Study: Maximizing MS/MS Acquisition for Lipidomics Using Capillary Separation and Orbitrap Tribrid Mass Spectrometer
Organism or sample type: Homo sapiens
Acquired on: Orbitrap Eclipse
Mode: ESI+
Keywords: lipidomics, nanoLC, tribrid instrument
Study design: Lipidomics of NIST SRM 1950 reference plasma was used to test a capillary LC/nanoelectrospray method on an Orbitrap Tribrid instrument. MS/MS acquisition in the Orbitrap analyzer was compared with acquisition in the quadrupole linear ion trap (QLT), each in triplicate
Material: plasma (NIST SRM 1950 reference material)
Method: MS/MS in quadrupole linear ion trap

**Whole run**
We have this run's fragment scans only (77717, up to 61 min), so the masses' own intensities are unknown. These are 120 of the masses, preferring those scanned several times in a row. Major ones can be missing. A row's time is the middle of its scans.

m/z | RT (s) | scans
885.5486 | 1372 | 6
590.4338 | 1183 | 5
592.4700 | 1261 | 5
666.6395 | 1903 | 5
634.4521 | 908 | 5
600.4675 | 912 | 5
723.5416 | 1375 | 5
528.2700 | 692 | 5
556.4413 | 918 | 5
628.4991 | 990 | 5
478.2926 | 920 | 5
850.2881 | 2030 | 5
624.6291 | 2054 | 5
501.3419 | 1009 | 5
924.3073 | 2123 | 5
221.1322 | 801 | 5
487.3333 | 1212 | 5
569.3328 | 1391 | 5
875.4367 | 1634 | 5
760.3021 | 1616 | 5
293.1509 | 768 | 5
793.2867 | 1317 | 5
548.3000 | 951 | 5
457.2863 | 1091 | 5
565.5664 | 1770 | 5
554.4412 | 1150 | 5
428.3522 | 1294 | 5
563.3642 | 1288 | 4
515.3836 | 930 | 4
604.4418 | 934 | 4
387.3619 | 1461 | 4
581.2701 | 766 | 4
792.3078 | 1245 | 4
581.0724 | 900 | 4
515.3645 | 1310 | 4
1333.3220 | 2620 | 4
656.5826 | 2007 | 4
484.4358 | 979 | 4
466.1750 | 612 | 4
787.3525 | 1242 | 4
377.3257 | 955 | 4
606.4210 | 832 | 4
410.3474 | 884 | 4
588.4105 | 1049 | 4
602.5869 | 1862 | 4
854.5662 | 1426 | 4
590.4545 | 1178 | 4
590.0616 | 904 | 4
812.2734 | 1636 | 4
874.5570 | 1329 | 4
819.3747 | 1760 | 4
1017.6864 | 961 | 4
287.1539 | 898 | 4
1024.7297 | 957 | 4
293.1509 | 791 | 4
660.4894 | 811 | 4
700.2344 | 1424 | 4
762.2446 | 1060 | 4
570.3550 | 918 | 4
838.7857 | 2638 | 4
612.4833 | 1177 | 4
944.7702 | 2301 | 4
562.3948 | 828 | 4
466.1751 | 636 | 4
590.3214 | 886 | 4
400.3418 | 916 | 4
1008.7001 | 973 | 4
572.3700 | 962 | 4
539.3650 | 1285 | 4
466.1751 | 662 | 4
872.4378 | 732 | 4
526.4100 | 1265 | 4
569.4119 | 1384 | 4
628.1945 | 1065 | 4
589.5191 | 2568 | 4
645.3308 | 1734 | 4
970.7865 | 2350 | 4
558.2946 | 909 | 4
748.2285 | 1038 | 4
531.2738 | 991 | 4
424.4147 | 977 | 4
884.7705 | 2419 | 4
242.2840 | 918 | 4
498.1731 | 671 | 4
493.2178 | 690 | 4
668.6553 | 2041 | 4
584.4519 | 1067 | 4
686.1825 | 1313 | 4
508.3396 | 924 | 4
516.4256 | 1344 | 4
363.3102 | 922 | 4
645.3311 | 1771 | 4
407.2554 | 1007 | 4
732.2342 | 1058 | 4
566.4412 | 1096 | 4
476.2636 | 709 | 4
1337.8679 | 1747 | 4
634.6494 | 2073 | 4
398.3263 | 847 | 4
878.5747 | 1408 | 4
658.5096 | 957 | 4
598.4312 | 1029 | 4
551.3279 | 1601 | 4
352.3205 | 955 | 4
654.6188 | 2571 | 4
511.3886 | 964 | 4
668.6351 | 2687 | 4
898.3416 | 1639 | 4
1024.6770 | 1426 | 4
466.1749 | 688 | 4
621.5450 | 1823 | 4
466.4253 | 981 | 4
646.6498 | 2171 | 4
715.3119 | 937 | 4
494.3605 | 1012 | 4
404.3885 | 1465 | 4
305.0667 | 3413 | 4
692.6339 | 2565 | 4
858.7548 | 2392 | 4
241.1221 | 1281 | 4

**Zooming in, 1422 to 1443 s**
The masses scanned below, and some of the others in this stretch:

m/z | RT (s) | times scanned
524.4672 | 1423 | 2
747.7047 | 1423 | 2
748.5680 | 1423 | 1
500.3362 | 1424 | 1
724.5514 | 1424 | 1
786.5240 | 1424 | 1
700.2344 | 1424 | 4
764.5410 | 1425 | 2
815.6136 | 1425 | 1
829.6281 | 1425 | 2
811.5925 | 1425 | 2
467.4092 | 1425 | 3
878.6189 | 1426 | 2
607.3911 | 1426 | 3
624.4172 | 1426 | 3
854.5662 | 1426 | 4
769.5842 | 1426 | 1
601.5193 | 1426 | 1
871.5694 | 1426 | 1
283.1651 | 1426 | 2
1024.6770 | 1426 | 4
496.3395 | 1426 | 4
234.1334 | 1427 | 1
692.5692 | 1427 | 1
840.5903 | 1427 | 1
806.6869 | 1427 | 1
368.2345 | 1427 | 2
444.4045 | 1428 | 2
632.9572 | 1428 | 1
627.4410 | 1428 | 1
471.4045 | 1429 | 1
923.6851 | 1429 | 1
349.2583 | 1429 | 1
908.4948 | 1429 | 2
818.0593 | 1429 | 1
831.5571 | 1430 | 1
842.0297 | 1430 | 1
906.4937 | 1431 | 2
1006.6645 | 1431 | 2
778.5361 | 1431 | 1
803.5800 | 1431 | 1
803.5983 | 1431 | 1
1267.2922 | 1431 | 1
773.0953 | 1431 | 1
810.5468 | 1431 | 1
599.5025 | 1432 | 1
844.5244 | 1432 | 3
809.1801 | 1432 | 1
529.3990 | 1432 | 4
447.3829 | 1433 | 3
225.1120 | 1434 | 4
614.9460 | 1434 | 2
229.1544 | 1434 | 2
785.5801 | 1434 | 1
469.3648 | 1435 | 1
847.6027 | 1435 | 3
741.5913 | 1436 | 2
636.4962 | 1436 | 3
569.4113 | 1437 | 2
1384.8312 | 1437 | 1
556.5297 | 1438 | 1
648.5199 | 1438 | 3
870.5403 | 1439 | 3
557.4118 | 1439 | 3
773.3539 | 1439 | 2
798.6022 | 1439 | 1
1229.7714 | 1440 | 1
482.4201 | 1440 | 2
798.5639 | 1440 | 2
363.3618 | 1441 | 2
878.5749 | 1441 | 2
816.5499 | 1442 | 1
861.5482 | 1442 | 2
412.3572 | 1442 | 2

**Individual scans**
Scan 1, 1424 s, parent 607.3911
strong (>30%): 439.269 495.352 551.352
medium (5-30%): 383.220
Ion formula probably C38H56O4P+. This scan alone may not settle the call. Much of the strong signal is not assigned to this ion.

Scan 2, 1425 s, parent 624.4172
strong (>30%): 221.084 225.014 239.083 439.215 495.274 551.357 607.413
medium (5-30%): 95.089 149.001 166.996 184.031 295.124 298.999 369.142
Ion formula probably C38H59NO4P+. Another ion of the same compound would help confirm this.

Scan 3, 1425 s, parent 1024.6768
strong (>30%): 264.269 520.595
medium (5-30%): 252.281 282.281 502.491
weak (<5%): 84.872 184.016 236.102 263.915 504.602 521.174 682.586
Ion formula probably C52H98NO18+.

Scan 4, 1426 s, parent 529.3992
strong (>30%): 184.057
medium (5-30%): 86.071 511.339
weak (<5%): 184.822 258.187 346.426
Ion formula probably C32H53N2O4+. This scan alone may not settle the call. Much of the strong signal is not assigned to this ion.

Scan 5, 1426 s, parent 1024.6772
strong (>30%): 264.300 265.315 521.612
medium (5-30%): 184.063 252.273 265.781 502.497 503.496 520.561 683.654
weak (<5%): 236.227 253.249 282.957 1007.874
Ion formula probably C52H98NO18+. Much of the strong signal is not assigned to this ion.

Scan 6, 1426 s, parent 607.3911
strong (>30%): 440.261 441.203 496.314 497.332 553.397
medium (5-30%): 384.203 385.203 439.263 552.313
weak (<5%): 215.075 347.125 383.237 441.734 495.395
Ion formula probably C38H56O4P+. This scan alone may not settle the call.

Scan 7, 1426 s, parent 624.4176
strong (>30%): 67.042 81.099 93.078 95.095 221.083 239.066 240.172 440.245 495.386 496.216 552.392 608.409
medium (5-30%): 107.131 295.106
Ion formula probably C38H59NO4P+. Another ion of the same compound would help confirm this. Much of the strong signal is not assigned to this ion.

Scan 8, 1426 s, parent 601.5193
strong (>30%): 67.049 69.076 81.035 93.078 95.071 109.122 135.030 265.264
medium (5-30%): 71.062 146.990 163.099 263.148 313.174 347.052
Ion formula C39H69O4+; adduct and structure open. This scan alone may not settle the call.

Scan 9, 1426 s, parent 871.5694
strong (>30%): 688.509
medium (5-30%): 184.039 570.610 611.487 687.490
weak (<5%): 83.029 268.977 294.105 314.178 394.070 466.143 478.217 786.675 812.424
Ion formula probably C47H84O12P+.

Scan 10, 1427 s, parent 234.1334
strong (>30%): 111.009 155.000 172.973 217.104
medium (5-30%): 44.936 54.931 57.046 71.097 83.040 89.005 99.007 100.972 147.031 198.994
Ion formula probably C10H20NO5+.

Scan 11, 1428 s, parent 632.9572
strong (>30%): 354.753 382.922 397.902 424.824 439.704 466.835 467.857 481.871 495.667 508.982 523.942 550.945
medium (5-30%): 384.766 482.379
Reads as inorganic or metal-containing ion.

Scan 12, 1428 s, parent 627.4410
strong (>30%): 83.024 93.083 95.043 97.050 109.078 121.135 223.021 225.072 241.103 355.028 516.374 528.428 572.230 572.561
No annotation.

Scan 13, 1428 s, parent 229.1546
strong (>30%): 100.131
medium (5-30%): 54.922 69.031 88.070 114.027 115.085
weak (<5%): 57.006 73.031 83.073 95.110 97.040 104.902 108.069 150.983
Ion formula probably C11H21N2O3+. This scan alone may not settle the call. Much of the strong signal is not assigned to this ion.

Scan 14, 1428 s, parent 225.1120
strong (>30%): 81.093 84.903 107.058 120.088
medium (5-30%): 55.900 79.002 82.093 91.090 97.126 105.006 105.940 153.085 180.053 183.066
Ion formula C12H17O4+; adduct and structure open. This scan alone may not settle the call. Much of the strong signal is not assigned to this ion.

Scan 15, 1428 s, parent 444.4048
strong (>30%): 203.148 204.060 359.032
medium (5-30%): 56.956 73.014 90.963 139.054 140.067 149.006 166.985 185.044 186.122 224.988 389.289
Ion formula probably C26H54NO4+. Much of the strong signal is not assigned to this ion.

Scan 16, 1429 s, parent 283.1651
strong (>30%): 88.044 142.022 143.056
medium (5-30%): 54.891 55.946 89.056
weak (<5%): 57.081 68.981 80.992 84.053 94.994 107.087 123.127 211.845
Ion formula probably C14H23N2O4+. This scan alone may not settle the call. Much of the strong signal is not assigned to this ion.

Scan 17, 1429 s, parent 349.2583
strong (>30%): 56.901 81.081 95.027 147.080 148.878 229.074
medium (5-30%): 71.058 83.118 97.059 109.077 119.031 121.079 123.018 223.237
Not annotated.

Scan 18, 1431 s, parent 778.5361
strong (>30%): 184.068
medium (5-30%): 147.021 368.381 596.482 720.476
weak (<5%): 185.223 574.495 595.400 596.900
Ion formula C42H78NNaO8P+; adduct and structure open. This scan alone may not settle the call. Much of the strong signal is not assigned to this ion.

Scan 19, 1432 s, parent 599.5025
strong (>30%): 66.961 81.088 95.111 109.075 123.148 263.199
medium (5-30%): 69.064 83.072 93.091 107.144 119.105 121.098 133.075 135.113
No annotation.

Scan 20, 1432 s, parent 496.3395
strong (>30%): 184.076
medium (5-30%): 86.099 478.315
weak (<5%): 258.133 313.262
Ion formula C24H51NO7P+; adduct and structure open.
Peaks: 184.076 = C12H10NO+

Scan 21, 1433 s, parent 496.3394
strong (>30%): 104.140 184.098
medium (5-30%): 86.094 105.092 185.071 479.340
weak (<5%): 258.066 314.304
Ion formula C24H51NO7P+; adduct and structure open. This scan alone may not settle the call.

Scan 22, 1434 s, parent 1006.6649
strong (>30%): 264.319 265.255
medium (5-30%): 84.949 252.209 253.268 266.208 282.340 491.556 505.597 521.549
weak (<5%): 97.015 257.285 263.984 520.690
Ion formula probably C52H96NO17+. This scan alone may not settle the call. Much of the strong signal is not assigned to this ion.

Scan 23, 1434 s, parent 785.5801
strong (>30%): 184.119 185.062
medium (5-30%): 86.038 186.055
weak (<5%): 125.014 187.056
Ion formula probably C43H82N2O8P+.

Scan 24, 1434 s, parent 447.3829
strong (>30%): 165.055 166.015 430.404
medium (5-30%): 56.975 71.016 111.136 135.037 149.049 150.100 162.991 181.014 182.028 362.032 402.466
Ion formula probably C29H51O3+. Much of the strong signal is not assigned to this ion.

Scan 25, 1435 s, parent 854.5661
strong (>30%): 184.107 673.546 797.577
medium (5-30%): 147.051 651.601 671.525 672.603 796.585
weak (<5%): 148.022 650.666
C48H82NNaO8P+; most likely C48H82NO8P as [M+Na]+. No structure assigned. This scan alone may not settle the call.
Peaks: 672.603 = C45H79NNaO+ (loss of C3H3O7P)

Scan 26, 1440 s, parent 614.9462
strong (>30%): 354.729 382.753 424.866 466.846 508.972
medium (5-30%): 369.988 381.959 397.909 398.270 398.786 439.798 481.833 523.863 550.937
Reads as inorganic or metal-containing ion.

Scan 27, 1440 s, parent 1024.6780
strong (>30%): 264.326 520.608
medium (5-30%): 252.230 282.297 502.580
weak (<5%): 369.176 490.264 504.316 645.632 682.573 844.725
Ion formula probably C52H98NO18+. This scan alone may not settle the call. Much of the strong signal is not assigned to this ion.

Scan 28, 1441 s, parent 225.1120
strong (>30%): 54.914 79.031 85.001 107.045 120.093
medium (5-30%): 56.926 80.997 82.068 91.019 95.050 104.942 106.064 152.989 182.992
Ion formula probably C12H17O4+. Much of the strong signal is not assigned to this ion.

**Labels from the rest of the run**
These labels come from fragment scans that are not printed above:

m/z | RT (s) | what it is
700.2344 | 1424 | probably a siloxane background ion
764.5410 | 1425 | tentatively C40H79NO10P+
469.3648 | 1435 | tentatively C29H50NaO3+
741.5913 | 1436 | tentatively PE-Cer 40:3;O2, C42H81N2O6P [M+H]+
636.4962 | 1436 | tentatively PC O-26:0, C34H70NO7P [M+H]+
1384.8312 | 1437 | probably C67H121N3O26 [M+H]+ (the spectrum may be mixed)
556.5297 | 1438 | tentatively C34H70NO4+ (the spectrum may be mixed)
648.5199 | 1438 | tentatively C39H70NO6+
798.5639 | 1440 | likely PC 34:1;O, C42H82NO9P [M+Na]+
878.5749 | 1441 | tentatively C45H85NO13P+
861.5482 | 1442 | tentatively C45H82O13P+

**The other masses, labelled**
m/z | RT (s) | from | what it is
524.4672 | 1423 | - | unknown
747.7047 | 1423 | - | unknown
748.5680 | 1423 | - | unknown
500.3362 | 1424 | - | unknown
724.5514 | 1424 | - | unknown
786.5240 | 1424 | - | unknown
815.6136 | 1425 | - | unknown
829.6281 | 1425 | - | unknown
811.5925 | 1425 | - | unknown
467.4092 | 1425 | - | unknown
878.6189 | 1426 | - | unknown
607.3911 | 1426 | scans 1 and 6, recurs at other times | tentatively C38H56O4P+ (the spectrum may be mixed) (perhaps background, or a peak's tail)
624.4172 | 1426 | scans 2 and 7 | tentatively C38H59NO4P+
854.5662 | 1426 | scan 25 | probably C48H82NO8P [M+Na]+
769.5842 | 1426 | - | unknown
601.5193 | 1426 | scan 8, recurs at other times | probably C39H69O4+ (perhaps background, or a peak's tail)
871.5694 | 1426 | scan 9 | tentatively C47H84O12P+
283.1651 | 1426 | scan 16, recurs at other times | tentatively C14H23N2O4+ (the spectrum may be mixed) (perhaps background, or a peak's tail)
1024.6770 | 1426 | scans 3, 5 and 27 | tentatively C52H98NO18+
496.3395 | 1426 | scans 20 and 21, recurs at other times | C24H51NO7P+ (perhaps background, or a peak's tail)
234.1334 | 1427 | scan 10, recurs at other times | tentatively C10H20NO5+ (perhaps background, or a peak's tail)
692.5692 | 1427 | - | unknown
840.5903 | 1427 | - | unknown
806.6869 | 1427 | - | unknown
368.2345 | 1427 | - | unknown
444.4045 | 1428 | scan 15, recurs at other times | tentatively C26H54NO4+ (the spectrum may be mixed) (perhaps background, or a peak's tail)
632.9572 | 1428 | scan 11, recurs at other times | probably an inorganic or metal-containing ion (perhaps background, or a peak's tail)
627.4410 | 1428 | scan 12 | unknown
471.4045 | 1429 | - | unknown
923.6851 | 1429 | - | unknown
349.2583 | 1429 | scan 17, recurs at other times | unknown (perhaps background, or a peak's tail)
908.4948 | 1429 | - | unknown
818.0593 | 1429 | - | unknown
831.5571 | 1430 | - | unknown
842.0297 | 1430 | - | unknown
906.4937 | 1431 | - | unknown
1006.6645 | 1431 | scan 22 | tentatively C52H96NO17+ (the spectrum may be mixed)
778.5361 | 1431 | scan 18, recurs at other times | probably C42H78NNaO8P+ (the spectrum may be mixed) (perhaps background, or a peak's tail)
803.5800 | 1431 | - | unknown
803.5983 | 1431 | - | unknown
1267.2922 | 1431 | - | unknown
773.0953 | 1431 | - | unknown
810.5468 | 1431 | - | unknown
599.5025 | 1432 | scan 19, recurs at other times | unknown (perhaps background, or a peak's tail)
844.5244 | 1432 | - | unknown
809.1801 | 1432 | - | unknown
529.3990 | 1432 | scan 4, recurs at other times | tentatively C32H53N2O4+ (the spectrum may be mixed) (perhaps background, or a peak's tail)
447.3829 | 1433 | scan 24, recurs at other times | tentatively C29H51O3+ (the spectrum may be mixed) (perhaps background, or a peak's tail)
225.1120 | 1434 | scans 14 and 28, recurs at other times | probably C12H17O4+ (the spectrum may be mixed) (perhaps background, or a peak's tail)
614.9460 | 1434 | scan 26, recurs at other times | probably an inorganic or metal-containing ion (perhaps background, or a peak's tail)
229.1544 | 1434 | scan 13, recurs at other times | tentatively C11H21N2O3+ (the spectrum may be mixed) (perhaps background, or a peak's tail)
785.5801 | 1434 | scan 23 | tentatively C43H82N2O8P+
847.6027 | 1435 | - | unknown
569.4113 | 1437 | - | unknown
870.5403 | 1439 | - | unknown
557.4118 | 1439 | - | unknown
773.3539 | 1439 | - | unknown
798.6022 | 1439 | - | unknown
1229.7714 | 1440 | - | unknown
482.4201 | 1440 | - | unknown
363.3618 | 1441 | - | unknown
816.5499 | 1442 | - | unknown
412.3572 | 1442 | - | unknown